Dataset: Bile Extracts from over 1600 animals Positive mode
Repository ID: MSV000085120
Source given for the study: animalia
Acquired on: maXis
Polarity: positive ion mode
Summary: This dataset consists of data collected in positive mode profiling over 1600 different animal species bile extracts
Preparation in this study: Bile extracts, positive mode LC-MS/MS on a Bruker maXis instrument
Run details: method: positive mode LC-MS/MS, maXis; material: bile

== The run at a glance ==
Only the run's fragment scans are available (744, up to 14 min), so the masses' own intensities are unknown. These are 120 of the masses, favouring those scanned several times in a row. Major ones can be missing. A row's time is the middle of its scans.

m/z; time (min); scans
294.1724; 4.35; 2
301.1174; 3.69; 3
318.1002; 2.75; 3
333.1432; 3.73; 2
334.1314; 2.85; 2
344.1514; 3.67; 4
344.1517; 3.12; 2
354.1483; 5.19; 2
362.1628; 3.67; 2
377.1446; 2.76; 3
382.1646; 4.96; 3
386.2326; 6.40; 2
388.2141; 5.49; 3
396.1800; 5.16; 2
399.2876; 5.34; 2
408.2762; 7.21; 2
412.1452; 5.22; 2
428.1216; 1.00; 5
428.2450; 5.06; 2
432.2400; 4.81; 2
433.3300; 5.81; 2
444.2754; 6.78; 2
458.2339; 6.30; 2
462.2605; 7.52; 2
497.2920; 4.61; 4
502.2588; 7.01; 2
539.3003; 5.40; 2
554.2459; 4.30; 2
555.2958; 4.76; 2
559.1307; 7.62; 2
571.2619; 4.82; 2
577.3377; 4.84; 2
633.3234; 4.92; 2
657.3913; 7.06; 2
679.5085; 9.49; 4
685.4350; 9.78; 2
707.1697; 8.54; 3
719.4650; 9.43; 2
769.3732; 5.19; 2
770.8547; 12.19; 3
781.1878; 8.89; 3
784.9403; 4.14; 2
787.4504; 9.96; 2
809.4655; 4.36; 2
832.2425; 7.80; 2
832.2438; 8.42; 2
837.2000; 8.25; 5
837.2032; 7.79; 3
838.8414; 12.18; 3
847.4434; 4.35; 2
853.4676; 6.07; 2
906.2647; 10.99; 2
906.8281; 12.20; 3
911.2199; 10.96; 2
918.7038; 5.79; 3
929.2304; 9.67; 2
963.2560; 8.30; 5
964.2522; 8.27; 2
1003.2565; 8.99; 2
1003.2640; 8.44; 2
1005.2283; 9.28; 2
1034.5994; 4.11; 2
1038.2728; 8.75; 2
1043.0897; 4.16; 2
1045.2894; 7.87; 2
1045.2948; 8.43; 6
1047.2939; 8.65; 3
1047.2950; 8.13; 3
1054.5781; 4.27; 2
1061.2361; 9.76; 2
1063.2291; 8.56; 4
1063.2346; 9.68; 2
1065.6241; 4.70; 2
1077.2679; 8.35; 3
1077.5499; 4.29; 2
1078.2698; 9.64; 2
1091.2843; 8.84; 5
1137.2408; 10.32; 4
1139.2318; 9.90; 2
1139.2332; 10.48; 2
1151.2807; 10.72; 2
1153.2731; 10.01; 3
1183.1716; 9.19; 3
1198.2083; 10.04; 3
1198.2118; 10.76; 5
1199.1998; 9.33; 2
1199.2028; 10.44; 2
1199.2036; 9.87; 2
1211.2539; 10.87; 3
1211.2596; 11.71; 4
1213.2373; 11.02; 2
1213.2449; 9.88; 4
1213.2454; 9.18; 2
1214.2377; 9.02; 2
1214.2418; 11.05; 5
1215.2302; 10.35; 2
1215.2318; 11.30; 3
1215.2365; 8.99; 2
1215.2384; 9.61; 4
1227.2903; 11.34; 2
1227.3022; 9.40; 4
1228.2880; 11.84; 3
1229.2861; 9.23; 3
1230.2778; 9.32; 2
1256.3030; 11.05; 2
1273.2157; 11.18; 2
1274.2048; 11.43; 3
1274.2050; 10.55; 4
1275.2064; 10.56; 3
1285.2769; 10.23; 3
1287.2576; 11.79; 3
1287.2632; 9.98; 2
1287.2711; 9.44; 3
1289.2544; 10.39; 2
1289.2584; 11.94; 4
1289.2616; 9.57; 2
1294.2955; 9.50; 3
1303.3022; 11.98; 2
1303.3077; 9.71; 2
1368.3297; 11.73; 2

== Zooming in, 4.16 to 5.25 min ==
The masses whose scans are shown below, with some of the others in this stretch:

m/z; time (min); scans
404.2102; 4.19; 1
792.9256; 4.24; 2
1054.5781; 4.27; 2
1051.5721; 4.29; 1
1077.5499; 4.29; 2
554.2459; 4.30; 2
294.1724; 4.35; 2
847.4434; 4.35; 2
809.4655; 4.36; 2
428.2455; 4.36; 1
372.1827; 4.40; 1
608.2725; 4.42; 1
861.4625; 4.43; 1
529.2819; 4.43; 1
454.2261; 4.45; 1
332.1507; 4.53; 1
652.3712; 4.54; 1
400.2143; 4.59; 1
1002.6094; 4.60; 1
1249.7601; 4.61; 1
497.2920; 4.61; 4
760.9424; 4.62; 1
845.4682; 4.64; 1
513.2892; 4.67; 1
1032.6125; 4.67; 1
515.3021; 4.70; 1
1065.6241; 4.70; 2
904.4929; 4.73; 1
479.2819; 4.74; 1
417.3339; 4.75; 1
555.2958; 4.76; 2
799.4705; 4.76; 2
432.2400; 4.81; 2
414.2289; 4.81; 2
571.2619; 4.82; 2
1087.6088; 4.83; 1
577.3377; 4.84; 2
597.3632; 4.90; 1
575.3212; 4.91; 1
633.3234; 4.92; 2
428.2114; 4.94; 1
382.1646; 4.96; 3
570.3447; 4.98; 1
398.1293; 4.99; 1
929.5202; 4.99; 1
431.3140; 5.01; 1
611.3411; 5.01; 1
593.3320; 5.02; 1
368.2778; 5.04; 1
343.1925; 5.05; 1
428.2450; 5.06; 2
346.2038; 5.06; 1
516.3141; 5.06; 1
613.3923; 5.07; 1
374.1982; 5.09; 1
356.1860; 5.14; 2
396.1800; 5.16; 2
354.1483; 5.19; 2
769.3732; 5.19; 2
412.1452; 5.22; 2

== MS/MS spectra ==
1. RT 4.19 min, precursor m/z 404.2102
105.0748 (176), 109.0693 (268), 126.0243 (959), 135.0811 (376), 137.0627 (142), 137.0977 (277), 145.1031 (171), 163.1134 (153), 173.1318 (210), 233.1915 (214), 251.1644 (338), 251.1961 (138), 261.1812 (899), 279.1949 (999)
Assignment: Fragments with one fitting formula: 173.1318 C13H17+, 135.0811 C9H11O+. No confident formula. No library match.

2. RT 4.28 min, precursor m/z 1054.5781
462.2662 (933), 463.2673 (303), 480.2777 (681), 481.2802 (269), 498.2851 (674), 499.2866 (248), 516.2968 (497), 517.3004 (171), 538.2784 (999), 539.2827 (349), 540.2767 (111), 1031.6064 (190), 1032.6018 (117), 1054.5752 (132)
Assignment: The ion is C52H90N2NaO14S2+. What was isolated is the M+1 isotope of that ion.

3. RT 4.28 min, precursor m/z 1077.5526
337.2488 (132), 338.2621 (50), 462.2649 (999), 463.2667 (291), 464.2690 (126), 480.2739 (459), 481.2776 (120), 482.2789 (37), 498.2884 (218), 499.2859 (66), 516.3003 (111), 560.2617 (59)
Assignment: Tentative composition C52H89N2O17S2+. Another ion of the same compound would help confirm this.
Assigned peaks:
- 337.2488 C19H33N2O3+

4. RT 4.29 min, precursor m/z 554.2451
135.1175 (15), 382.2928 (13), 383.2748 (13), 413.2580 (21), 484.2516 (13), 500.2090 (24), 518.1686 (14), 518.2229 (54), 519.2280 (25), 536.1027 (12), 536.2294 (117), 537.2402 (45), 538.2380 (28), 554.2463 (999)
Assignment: Tentative composition C29H36N3O8+. This scan alone may not settle the call.

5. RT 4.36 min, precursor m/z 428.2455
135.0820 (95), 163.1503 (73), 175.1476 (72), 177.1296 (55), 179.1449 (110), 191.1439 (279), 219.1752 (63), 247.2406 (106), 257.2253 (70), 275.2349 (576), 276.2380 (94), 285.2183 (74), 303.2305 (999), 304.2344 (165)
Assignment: Tentative composition C22H38NO5S+.
Assigned peaks:
- 175.1476 C13H19+
- 177.1296 C9H21OS+
- 219.1752 C15H23O+
- 247.2406 C18H31+
- 257.2253 C19H29+
- 275.2349 C19H31O+
- 303.2305 C20H31O2+

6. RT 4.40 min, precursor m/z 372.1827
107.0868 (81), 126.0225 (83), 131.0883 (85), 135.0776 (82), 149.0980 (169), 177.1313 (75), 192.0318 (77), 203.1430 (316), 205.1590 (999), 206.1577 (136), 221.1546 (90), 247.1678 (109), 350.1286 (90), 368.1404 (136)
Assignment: Tentative composition C18H30NO5S+.
Assigned peaks:
- 126.0225 C2H8NO3S+
- 131.0883 C7H15S+
- 177.1313 C9H21OS+
- 192.0318 C6H10NO4S+
- 203.1430 C14H19O+
- 205.1590 C14H21O+
- 206.1577 C10H24NOS+
- 247.1678 C16H23O2+

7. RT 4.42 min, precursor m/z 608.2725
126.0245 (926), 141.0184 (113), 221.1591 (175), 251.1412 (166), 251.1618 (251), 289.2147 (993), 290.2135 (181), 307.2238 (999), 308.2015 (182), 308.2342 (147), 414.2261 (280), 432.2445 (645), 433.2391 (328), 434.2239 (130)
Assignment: Fragments with one fitting formula: 141.0184 C6H5O4+. No confident formula. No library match.

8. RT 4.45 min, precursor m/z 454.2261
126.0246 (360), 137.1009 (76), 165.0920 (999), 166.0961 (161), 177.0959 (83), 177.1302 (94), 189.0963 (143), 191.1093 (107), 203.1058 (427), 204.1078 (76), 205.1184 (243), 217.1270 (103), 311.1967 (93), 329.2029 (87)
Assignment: No confident formula. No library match.

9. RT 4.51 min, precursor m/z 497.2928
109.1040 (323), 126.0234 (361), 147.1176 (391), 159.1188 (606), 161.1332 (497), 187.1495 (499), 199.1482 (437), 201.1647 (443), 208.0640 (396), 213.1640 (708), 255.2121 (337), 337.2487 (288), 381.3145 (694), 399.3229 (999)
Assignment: The ion is C27H45O6S+. This scan alone may not settle the call.

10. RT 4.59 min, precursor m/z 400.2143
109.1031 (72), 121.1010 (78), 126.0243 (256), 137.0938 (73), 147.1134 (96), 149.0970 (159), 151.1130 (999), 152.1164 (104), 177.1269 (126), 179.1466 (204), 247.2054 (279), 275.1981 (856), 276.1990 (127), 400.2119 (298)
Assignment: Fragments with one fitting formula: 121.1010 C9H13+. No confident formula. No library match.

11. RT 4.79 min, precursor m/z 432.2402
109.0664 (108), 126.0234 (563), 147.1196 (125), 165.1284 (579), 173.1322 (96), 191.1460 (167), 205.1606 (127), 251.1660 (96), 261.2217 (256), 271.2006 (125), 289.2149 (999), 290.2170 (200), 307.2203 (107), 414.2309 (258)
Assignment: Losses from the precursor: H2O to 414.2309. Fragments with one fitting formula: 173.1322 C13H17+. No confident formula. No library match.

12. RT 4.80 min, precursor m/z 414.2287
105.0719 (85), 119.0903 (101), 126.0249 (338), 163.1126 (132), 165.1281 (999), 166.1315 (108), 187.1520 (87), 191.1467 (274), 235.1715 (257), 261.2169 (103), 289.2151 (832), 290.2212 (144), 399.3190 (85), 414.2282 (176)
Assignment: No confident formula. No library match.

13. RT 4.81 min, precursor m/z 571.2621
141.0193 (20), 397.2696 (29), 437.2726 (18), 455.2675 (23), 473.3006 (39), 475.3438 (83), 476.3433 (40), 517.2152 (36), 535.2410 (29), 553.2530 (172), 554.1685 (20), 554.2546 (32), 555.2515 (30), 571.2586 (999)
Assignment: Losses from the precursor: H2O to 553.2530, 2 H2O to 535.2410. No confident formula. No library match.

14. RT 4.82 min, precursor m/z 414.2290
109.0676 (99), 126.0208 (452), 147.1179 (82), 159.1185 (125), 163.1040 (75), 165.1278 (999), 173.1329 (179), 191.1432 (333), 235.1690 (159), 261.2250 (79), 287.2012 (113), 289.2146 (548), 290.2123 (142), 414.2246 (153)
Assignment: Fragments with one fitting formula: 173.1329 C13H17+, 165.1278 C11H17O+. Candidate ion formulas, none certain: C21H36NO5S+ 0.35. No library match. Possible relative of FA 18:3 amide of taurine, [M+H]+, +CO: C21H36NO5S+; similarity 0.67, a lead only.

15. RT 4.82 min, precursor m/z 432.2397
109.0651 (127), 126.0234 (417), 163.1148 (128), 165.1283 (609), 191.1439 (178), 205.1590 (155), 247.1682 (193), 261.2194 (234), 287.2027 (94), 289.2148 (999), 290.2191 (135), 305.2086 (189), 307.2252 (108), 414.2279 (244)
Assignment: Losses from the precursor: H2O to 414.2279. Fragments with one fitting formula: 109.0651 C7H9O+. No confident formula. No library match.

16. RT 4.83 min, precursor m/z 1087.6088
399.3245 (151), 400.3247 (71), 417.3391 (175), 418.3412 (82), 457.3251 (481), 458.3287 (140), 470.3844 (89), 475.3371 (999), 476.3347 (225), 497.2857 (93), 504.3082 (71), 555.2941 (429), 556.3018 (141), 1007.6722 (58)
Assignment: The ion is C54H96NaO16S2+. Likely class: Steroids and steroid derivatives.
Assigned peaks:
- 417.3391 C24H49O3S+

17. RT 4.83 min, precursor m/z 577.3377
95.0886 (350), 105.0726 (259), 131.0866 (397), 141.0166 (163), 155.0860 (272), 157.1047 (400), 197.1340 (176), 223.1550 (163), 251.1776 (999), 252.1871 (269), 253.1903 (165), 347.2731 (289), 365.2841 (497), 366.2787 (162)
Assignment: Fragments with one fitting formula: 155.0860 C12H11+. No confident formula. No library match.

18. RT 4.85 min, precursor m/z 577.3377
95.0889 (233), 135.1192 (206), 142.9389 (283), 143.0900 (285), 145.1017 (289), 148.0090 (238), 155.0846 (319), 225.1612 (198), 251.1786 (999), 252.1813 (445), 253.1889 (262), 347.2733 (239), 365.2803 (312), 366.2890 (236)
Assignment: Fragments with one fitting formula: 155.0846 C12H11+, 145.1017 C11H13+. No confident formula. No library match.

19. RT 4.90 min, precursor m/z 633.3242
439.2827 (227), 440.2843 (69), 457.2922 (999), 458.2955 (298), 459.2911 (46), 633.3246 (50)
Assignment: Likely formula C32H50O11 ([M+Na]+, ion C32H50NaO11+).
Assigned peaks:
- 457.2922 C26H42NaO5+
- 633.3246 C32H50NaO11+ precursor

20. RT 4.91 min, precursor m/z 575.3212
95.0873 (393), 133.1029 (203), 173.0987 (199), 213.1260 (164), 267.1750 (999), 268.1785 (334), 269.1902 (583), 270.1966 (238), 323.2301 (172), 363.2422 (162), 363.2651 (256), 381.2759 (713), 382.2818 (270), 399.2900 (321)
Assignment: Losses from the precursor: C6H8O6 to 399.2900. No confident formula. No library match.

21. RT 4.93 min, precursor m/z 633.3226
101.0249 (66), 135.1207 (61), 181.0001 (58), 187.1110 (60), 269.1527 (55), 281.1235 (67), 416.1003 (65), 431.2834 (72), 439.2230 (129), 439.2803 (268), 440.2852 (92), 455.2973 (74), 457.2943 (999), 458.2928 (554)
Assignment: Tentative composition C32H50NaO11+. This scan alone may not settle the call.
Assigned peaks:
- 187.1110 C13H15O+
- 269.1527 C18H21O2+
- 281.1235 C11H21O8+
- 439.2803 C26H40NaO4+

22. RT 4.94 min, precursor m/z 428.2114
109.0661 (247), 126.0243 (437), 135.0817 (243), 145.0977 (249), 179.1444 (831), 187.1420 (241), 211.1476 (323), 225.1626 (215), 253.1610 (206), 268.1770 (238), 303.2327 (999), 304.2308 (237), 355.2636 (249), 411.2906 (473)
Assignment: No confident formula. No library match.

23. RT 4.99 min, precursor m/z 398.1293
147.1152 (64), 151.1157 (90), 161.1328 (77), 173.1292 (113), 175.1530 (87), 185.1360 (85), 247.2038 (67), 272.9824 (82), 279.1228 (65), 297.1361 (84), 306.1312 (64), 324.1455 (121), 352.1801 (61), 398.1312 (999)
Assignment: Fragments with one fitting formula: 161.1328 C12H17+. No confident formula. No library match.

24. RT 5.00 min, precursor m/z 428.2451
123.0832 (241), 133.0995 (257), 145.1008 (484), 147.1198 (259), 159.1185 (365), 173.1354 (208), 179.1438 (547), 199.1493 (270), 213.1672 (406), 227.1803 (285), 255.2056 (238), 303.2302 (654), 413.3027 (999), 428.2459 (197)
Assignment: Tentative composition C22H38NO5S+.

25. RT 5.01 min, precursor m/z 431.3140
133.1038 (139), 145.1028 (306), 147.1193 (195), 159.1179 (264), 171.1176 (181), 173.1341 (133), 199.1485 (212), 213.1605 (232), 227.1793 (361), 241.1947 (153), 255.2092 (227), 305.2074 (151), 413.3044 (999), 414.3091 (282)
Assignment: [M+H-2H2O]+ of C27H46O6; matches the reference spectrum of CC(CCCC(CO)C(=O)O)C1CCC2C3C(O)CC4CC(O)CCC4(C)C3CC(O)C12C.
Assigned peaks:
- 199.1485 C15H19+
- 227.1793 C17H23+
- 241.1947 C18H25+
- 255.2092 C19H27+
- 413.3044 C27H41O3+ (H2O lost)

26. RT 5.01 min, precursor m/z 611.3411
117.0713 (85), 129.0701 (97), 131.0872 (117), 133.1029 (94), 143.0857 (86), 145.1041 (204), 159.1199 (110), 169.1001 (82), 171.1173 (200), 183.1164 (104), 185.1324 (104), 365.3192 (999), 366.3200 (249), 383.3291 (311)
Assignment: Tentative composition C32H51O11+. Another ion of the same compound would help confirm this.
Assigned peaks:
- 129.0701 C10H9+
- 143.0857 C11H11+
- 169.1001 C13H13+
- 171.1173 C13H15+
- 183.1164 C14H15+
- 185.1324 C14H17+
- 365.3192 C27H41+
- 383.3291 C27H43O+

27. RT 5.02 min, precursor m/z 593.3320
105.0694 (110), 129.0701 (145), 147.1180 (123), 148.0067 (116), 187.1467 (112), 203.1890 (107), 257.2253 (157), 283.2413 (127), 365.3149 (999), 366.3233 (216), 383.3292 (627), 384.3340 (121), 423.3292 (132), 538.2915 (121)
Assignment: Tentative composition C33H45N4O6+. The call may need more than this one scan.

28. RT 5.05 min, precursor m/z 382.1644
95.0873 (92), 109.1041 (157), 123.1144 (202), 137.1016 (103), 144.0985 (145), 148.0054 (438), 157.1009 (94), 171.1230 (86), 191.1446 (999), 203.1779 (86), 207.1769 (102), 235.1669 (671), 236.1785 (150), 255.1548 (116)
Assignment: Fragments with one fitting formula: 171.1230 C7H15N4O+, 157.1009 C12H13+. No confident formula. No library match.

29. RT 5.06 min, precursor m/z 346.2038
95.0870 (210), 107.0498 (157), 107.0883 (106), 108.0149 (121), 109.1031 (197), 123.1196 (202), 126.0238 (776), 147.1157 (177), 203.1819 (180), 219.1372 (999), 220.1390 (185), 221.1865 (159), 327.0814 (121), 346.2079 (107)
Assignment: Tentative composition C17H32NO4S+. Some main peaks are unassigned, so the spectrum may be mixed.

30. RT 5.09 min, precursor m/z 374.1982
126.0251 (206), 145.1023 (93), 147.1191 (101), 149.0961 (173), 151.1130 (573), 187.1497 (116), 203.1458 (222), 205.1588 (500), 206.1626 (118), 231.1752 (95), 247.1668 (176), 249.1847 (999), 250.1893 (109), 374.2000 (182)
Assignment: Tentative composition C18H32NO5S+.
Assigned peaks:
- 147.1191 C8H19S+
- 149.0961 C10H13O+
- 203.1458 C11H23OS+
- 205.1588 C14H21O+
- 231.1752 C16H23O+
- 249.1847 C16H25O2+
- 374.2000 C18H32NO5S+ precursor

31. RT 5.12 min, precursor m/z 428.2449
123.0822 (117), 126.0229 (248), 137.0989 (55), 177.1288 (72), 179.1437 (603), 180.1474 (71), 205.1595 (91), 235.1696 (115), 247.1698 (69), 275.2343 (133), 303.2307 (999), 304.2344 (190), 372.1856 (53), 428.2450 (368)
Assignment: Tentative composition C22H38NO5S+.
Assigned peaks:
- 179.1437 C12H19O+
- 205.1595 C14H21O+
- 235.1696 C15H23O2+
- 247.1698 C16H23O2+
- 303.2307 C20H31O2+
- 428.2450 C22H38NO5S+ precursor

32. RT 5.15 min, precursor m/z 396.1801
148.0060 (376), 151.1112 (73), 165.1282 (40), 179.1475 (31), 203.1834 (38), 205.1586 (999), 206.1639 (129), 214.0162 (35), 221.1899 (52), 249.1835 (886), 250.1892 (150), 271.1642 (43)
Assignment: Tentative composition C18H31NNaO5S+. Another ion of the same compound would help confirm this.
Assigned peaks:
- 148.0060 C4H6NO3S+
- 151.1112 C10H15O+
- 205.1586 C14H21O+
- 221.1899 C15H25O+

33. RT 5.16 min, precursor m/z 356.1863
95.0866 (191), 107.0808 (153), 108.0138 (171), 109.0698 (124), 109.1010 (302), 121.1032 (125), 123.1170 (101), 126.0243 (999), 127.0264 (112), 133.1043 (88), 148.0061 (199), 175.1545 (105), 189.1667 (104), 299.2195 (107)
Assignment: Fragments with one fitting formula: 123.1170 C9H15+, 109.1010 C8H13+, 107.0808 C3H11N2O2+. No confident formula. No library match.

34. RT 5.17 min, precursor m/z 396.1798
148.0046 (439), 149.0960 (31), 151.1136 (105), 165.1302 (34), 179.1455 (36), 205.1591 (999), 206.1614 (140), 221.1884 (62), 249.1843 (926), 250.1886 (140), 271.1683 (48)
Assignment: Tentative composition C18H31NNaO5S+. Another ion of the same compound would help confirm this.
Assigned peaks:
- 148.0046 C2H7NNaO3S+
- 205.1591 C14H21O+
- 249.1843 C16H25O2+
- 271.1683 C13H28NaO2S+

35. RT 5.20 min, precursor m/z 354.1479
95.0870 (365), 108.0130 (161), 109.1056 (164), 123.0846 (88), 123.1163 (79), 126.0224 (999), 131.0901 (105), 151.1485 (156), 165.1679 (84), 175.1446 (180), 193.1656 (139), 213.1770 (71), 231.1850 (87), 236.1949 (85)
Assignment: Fragments with one fitting formula: 151.1485 C11H19+, 123.1163 C9H15+. No confident formula. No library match.

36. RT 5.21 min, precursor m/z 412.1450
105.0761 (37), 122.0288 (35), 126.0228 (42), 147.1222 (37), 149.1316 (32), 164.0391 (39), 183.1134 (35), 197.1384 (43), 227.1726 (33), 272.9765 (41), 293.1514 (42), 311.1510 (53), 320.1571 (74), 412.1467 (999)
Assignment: Fragments with one fitting formula: 149.1316 C11H17+. No confident formula. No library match.

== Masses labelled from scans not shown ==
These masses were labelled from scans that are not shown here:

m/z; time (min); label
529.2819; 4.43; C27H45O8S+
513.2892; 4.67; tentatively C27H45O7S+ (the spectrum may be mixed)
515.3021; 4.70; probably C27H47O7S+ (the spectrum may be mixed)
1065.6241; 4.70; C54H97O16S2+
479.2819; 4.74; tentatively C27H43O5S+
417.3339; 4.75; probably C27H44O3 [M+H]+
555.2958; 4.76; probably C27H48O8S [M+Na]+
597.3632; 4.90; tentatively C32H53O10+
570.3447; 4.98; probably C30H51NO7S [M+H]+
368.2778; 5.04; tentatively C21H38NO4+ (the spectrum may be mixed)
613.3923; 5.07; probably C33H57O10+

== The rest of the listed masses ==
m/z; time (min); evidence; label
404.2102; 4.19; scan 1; unassigned
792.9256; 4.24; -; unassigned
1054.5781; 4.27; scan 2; perhaps an isotope peak of C52H90N2NaO14S2+
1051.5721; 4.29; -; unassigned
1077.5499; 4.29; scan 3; tentatively C52H89N2O17S2+
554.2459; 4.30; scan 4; tentatively C29H36N3O8+
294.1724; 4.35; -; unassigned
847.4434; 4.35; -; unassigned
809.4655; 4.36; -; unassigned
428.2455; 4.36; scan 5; tentatively C22H38NO5S+
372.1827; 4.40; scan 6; tentatively C18H30NO5S+
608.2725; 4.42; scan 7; unassigned
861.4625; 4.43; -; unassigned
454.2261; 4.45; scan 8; unassigned
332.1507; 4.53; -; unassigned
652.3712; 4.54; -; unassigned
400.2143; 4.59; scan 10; unassigned
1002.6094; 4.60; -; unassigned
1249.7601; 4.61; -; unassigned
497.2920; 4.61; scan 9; probably C27H45O6S+
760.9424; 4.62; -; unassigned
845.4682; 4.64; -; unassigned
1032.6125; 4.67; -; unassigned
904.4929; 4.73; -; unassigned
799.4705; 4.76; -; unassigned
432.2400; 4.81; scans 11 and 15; unassigned
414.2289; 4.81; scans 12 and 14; unassigned
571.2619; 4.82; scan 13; unassigned
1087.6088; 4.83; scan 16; C54H96NaO16S2+
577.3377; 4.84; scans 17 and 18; unassigned
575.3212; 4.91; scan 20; unassigned
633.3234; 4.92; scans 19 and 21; probably C32H50O11 [M+Na]+
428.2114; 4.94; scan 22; unassigned
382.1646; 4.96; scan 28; unassigned
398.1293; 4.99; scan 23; unassigned
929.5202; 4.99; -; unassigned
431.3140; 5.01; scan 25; putatively CC(CCCC(CO)C(=O)O)C1CCC2C3C(O)CC4CC(O)CCC4(C)C3CC(O)C12C, C27H46O6 [M+H-2H2O]+
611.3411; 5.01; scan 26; tentatively C32H51O11+
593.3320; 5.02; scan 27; tentatively C33H45N4O6+
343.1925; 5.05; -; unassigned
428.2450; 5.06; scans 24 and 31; tentatively C22H38NO5S+
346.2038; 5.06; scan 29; tentatively C17H32NO4S+ (the spectrum may be mixed)
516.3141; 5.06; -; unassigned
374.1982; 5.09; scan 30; tentatively C18H32NO5S+
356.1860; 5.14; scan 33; unassigned
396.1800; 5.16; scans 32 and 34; tentatively C18H31NNaO5S+
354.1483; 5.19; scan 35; unassigned
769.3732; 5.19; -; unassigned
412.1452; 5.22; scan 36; unassigned